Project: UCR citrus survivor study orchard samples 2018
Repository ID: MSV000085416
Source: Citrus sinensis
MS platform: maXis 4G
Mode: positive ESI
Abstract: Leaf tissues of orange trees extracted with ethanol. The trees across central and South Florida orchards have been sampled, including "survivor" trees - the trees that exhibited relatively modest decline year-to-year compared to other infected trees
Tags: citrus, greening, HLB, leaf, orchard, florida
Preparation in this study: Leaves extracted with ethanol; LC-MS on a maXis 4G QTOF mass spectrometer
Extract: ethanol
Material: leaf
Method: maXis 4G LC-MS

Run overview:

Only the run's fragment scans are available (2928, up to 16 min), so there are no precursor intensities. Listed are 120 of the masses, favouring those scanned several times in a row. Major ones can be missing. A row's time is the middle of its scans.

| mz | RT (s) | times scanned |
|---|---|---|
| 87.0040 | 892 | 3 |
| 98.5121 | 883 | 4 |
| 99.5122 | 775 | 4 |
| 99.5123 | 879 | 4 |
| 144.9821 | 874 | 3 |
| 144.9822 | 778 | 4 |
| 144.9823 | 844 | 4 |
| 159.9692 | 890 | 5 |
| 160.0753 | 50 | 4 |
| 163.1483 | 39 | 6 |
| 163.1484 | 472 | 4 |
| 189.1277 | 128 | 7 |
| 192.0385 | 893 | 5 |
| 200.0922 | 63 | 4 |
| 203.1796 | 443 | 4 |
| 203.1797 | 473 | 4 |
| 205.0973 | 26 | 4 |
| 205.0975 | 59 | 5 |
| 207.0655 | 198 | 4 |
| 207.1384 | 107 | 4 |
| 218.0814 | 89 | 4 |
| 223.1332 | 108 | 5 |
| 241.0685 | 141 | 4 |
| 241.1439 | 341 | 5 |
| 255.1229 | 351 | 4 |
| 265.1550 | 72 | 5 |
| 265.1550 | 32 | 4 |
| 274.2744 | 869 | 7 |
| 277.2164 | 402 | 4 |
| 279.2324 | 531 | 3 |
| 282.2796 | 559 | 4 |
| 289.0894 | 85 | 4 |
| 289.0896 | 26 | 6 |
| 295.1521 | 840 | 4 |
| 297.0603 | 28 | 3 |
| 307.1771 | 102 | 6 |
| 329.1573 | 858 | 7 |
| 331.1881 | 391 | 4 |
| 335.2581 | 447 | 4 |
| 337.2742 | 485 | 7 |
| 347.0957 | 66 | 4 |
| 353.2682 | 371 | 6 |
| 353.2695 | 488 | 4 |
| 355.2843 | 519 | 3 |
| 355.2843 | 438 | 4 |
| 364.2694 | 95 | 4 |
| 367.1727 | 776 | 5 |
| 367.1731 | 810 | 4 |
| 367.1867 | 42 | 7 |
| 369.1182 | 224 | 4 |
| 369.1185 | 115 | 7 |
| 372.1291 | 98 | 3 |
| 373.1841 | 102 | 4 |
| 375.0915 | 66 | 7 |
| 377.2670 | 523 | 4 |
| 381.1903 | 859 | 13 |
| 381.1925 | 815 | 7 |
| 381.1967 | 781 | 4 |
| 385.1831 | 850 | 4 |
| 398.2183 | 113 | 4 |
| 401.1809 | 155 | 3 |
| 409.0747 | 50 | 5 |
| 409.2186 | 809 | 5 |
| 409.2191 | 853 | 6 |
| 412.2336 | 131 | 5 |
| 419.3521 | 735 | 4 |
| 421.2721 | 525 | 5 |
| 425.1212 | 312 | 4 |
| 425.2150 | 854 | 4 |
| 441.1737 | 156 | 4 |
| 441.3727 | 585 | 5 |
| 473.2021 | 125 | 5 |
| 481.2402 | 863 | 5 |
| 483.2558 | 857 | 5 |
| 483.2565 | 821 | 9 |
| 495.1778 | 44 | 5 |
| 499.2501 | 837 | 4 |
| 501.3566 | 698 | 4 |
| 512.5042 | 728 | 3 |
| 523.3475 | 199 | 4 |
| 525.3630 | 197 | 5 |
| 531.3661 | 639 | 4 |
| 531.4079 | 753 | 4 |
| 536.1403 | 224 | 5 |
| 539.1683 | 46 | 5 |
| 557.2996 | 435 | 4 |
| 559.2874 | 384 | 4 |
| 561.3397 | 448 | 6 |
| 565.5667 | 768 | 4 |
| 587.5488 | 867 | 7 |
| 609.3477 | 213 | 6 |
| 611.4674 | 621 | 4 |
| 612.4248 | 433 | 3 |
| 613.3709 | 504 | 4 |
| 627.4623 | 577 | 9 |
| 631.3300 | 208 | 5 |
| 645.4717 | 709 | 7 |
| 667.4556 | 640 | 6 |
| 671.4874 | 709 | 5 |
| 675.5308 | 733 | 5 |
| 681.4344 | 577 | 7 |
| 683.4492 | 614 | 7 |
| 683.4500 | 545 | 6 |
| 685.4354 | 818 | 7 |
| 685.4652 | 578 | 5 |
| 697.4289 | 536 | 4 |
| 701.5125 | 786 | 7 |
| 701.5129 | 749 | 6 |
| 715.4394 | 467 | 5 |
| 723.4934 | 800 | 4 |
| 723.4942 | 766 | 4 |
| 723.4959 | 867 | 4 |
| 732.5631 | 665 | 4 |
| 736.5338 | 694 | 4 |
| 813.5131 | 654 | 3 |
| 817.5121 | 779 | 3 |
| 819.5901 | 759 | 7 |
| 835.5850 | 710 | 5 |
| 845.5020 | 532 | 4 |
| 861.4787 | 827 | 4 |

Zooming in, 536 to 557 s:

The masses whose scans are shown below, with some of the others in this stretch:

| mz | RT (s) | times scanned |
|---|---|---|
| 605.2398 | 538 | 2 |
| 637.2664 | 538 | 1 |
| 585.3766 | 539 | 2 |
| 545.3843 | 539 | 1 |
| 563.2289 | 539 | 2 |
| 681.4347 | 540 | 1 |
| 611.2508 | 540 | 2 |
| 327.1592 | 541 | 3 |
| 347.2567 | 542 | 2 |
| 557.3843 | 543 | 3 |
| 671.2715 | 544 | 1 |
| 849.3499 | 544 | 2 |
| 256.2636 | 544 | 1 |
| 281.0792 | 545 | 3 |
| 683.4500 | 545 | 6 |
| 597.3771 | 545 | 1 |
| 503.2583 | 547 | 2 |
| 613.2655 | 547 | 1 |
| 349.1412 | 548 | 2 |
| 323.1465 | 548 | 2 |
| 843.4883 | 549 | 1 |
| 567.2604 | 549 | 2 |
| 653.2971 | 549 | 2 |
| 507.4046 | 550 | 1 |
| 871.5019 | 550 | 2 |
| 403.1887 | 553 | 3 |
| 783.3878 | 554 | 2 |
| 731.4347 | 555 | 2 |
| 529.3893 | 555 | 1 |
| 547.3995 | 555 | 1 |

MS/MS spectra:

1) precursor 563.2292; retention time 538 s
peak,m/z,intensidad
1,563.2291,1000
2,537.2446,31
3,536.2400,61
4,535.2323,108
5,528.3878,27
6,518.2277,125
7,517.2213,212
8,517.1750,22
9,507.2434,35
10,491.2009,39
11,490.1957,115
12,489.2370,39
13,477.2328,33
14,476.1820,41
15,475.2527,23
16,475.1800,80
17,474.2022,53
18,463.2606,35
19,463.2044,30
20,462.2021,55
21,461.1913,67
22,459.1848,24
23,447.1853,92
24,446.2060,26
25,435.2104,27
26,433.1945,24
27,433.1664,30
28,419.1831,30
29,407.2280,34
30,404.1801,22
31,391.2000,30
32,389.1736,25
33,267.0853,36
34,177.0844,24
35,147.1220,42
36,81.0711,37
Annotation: Ion formula probably C33H31N4O5+. A better scan would help confirm this.

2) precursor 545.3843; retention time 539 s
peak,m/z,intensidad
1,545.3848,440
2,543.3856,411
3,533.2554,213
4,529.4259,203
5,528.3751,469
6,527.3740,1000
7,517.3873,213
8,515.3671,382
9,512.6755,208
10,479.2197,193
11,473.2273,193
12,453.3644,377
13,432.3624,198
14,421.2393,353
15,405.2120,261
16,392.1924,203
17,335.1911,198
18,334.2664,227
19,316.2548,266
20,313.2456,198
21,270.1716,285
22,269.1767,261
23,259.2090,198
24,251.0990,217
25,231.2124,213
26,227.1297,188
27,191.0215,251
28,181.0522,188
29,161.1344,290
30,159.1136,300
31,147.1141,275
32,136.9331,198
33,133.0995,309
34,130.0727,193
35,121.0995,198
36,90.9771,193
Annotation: Ion formula probably C33H53O6+. A better scan would help confirm this. Much of the strong signal is not assigned to this ion.

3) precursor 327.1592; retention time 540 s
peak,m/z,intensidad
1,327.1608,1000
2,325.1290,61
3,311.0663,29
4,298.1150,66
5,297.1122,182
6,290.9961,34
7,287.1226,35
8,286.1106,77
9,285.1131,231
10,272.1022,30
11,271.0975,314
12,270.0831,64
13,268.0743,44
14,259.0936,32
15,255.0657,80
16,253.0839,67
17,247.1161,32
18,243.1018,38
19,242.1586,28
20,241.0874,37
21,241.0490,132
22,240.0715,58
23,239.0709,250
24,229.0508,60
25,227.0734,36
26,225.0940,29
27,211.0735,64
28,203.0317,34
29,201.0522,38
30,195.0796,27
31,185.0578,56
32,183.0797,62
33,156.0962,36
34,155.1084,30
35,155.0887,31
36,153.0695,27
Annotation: C20H23O4+; most likely C20H22O4 as [M+H]+. No structure assigned. Estimated probability 0.95.
Candidates for C20H22O4 [M+H]+, with the chance of each:
  Dentatin, C=CC(C)(C)c1c2c(c(OC)c3ccc(=O)oc13)C=CC(C)(C)O2 (0.29)
  C=CC(C)(C)c1c(OC)c2c(c3ccc(=O)oc13)OC(C)(C)C=C2 (0.17)
  something else (0.54)
Peak assignments:
  327.1608 C20H23O4+ (precursor)
  297.1122 C18H17O4+ loss of C2H6
  285.1131 C17H17O4+ loss of C3H6
  271.0975 C16H15O4+ loss of C4H8
  255.0657 C15H11O4+ loss of C5H12
  243.1018 C15H15O3+ loss of C5H8O
  241.0490 C14H9O4+ loss of C6H14
  239.0709 C15H11O3+ loss of C5H12O
  195.0796 C14H11O+ loss of C6H12O3
  183.0797 C13H11O+ loss of C7H12O3
  153.0695 C12H9+ loss of C8H14O4

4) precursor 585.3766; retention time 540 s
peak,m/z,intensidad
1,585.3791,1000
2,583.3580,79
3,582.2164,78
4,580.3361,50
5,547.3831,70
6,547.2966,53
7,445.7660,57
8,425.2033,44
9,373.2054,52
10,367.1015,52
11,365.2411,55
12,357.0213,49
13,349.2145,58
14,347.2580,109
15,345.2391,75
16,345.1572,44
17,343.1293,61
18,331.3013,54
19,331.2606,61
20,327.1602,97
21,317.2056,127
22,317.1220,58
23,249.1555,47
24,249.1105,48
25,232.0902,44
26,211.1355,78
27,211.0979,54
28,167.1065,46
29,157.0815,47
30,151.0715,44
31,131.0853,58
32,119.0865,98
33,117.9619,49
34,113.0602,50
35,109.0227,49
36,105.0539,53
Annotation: Ion formula probably C33H54NaO7+. A better scan would help confirm this.

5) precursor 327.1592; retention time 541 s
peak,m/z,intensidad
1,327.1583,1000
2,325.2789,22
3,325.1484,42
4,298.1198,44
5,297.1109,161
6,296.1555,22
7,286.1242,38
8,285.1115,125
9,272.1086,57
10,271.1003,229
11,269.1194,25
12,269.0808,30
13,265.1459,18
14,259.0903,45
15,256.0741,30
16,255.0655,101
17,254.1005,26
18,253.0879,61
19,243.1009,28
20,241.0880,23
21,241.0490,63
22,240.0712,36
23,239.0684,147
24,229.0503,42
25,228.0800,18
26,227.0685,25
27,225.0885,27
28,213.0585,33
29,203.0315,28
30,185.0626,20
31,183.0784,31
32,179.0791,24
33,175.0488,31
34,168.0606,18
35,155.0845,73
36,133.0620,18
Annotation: The ion is C20H23O4+. A better scan would help confirm this.

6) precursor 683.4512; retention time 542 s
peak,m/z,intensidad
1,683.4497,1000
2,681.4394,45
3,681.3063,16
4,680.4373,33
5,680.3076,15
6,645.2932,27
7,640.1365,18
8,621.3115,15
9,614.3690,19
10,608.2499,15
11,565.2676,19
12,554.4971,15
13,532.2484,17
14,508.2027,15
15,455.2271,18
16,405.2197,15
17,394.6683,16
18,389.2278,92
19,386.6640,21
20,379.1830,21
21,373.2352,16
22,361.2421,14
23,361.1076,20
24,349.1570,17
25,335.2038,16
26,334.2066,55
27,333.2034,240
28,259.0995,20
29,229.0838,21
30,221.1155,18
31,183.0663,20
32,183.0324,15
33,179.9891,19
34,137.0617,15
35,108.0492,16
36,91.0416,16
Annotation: Ion formula probably C39H64NaO8+. A better scan would help confirm this.

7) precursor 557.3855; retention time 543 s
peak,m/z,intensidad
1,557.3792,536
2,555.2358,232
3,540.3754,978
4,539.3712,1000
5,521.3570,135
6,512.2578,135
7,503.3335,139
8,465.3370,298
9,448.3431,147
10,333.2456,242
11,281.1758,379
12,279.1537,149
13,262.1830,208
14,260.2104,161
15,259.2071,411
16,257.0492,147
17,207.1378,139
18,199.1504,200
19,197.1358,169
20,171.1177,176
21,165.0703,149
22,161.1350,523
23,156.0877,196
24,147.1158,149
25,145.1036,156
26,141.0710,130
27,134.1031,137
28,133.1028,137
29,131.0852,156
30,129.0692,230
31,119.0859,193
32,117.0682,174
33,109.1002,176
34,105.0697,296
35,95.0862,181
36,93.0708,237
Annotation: Fragments with one fitting formula: 165.0703 C13H9+, 131.0852 C10H11+, 129.0692 C10H9+, 119.0859 C9H11+, 105.0697 C8H9+.

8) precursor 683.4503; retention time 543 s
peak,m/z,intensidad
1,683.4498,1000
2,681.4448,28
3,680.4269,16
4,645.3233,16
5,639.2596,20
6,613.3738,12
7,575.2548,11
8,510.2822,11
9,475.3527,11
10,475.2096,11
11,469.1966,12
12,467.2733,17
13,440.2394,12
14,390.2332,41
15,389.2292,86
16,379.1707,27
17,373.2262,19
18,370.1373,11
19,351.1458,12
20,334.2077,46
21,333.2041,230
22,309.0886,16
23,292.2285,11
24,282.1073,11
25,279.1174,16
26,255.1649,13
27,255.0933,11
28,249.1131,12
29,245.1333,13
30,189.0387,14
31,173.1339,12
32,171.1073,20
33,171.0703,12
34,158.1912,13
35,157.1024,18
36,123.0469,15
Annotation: Ion formula probably C39H64NaO8+. Estimated probability 0.80.
Peak assignments:
  683.4498 C39H64NaO8+ (precursor)
  475.3527 C31H48NaO2+
  389.2292 C21H34NaO5+
  333.2041 C18H30NaO4+
  279.1174 C22H15+
  249.1131 C14H17O4+
  245.1333 C19H17+
  189.0387 C7H9O6+

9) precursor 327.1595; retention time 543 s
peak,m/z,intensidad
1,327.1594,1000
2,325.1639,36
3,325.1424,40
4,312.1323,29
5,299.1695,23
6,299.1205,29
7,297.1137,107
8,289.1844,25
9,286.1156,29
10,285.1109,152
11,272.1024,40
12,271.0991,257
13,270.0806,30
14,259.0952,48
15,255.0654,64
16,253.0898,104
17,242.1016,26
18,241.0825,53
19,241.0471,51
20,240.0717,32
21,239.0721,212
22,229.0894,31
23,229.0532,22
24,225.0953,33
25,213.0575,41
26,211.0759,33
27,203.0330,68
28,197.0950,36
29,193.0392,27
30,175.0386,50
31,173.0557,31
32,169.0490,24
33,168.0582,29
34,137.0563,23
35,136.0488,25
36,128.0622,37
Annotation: The ion is C20H23O4+. A better scan would help confirm this.

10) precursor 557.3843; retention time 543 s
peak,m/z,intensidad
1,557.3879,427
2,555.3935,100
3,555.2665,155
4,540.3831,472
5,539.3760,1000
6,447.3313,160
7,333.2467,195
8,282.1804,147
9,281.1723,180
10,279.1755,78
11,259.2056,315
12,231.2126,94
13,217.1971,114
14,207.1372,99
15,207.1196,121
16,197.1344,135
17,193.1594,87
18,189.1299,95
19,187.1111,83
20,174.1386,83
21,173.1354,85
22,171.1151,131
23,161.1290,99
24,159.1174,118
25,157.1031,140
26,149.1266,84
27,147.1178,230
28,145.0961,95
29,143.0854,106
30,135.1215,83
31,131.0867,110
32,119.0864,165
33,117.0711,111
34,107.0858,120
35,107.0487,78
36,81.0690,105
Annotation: The ion is C34H53O6+. A better scan would help confirm this.

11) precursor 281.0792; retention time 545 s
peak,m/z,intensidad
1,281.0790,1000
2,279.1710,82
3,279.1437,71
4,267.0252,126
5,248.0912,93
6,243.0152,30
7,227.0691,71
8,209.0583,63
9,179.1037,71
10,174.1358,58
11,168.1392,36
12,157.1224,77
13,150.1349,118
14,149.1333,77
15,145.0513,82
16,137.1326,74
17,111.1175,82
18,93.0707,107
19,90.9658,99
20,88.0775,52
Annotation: Ion formula probably C15H14NaO4+. A better scan would help confirm this.

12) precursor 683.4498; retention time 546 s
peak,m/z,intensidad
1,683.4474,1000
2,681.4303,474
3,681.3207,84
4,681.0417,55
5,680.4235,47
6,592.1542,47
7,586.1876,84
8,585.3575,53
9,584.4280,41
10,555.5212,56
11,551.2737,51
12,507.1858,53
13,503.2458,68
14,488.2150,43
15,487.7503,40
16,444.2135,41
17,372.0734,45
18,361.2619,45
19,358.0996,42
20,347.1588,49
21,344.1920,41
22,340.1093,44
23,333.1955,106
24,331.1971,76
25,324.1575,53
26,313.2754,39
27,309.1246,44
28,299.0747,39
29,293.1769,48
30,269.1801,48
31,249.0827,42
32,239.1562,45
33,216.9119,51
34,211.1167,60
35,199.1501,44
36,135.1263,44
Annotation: Ion formula probably C39H64NaO8+. A better scan would help confirm this.

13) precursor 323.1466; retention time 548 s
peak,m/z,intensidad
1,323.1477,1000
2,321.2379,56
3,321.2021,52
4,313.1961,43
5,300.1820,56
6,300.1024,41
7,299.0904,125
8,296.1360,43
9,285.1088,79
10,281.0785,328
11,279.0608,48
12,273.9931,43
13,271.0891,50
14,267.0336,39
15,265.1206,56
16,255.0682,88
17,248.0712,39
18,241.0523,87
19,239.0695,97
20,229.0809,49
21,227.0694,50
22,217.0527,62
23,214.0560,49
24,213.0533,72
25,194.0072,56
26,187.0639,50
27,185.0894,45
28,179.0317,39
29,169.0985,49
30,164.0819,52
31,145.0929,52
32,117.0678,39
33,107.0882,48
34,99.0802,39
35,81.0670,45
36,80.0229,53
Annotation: Mass differences fit HCN to 296.1360. Fragments with one fitting formula: 99.0802 C6H11O+.

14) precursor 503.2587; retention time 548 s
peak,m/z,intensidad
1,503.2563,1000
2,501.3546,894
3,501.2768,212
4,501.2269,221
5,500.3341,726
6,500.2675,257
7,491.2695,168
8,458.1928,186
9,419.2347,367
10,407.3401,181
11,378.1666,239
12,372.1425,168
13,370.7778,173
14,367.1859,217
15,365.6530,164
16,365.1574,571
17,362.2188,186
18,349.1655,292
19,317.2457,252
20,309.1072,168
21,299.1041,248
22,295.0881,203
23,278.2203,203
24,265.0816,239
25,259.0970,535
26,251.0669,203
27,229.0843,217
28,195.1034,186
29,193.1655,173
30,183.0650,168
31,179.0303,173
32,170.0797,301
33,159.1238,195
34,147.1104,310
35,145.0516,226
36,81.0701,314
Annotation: Fragments with one fitting formula: 159.1238 C6H15N4O+, 81.0701 C6H9+.

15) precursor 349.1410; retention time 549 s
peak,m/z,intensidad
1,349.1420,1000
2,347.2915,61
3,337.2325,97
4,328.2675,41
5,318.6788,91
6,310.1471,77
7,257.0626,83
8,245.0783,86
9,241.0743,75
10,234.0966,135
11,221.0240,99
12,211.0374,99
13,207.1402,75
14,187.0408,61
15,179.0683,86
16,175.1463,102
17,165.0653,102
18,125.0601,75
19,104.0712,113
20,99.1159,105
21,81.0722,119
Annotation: Ion formula probably C20H22NaO4+. A better scan would help confirm this.

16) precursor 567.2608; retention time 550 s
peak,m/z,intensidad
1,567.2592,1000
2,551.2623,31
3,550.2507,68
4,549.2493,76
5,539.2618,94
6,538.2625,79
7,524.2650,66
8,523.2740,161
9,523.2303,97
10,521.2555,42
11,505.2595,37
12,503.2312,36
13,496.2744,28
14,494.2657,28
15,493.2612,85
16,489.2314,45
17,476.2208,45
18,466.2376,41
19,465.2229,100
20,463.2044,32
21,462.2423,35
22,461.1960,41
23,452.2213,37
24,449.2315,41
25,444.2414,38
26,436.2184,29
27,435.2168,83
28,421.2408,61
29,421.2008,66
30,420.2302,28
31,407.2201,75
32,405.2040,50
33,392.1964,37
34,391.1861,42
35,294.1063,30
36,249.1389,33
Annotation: Ion formula probably C33H35N4O5+.

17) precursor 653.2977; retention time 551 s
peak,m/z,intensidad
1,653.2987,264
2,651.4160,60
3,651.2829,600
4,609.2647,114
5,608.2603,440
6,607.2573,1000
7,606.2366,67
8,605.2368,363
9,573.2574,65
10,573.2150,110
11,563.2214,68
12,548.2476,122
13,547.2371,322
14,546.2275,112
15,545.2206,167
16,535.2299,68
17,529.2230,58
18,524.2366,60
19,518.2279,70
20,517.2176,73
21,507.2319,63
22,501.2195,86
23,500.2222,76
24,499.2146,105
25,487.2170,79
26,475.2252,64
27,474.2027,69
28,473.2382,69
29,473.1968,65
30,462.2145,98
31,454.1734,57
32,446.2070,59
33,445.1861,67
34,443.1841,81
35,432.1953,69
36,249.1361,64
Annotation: Ion formula probably C37H41N4O7+.

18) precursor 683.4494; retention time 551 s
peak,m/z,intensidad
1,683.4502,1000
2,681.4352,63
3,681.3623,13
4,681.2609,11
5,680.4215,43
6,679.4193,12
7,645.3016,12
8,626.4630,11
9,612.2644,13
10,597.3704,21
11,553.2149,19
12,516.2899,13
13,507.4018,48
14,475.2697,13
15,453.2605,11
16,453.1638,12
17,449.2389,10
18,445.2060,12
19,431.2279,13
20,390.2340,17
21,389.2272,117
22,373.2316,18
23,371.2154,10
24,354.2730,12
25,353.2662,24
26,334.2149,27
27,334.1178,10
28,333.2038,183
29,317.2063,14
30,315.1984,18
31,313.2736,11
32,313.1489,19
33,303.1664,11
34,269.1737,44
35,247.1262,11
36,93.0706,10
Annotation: Ion formula probably C39H64NaO8+. Estimated probability 0.83.
Peak assignments:
  683.4502 C39H64NaO8+ (precursor)
  507.4018 C29H56NaO5+ loss of C10H8O3
  475.2697 C27H39O7+
  453.2605 C26H38NaO5+
  353.2662 C19H38NaO4+
  334.2149 C20H30O4+•
  333.2038 C18H30NaO4+
  313.2736 C19H37O3+
  269.1737 C15H25O4+
  93.0706 C7H9+

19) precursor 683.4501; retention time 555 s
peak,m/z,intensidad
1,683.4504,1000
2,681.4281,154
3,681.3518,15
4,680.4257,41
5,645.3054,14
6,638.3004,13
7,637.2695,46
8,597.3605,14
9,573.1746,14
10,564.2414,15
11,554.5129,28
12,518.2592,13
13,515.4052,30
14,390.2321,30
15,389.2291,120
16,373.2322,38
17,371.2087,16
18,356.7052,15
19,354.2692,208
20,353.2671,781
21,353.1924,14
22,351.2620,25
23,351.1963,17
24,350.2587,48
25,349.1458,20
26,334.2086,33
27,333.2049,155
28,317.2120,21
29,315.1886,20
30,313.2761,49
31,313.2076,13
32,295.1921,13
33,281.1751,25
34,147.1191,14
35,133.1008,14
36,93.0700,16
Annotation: C39H64NaO8+; most likely C39H64O8 as [M+Na]+. No structure assigned. Estimated probability 0.81.
Peak assignments:
  683.4504 C39H64NaO8+ (precursor)
  389.2291 C21H34NaO5+
  353.2671 C19H38NaO4+

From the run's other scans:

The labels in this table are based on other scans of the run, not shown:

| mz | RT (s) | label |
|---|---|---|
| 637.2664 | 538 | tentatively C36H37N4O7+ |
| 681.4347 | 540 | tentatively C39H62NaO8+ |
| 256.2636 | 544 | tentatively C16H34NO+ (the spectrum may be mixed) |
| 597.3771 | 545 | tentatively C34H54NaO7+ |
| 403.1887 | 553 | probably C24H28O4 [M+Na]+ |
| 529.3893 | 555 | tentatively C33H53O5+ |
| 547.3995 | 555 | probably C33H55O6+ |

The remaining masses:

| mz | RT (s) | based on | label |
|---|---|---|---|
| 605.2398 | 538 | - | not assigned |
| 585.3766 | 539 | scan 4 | tentatively C33H54NaO7+ |
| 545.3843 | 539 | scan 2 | tentatively C33H53O6+ (the spectrum may be mixed) |
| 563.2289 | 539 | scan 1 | tentatively C33H31N4O5+ |
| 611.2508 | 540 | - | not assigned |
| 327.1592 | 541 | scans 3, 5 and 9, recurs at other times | probably C20H22O4 [M+H]+ (perhaps background, or a peak's tail) |
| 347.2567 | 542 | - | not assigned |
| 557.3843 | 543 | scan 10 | probably C34H53O6+ |
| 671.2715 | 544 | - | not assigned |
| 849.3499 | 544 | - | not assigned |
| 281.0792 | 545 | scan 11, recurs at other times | tentatively C15H14NaO4+ (perhaps background, or a peak's tail) |
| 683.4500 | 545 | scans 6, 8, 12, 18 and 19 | probably C39H64O8 [M+Na]+ |
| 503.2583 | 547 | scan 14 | not assigned |
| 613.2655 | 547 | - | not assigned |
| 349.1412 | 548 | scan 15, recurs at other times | tentatively C20H22NaO4+ (perhaps background, or a peak's tail) |
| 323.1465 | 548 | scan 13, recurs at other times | not assigned (perhaps background, or a peak's tail) |
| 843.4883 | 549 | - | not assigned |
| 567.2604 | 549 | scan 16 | tentatively C33H35N4O5+ |
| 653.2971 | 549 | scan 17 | tentatively C37H41N4O7+ |
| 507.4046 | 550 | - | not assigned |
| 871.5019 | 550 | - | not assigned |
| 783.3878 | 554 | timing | probably [2M+Na]+ of the molecule that gives 403.1887 (C24H28O4) |
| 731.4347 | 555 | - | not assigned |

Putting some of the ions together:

- At 553 s, 2 masses probably come from one molecule, C24H28O4: 403.1887 [M+Na]+ and 783.3878 [2M+Na]+.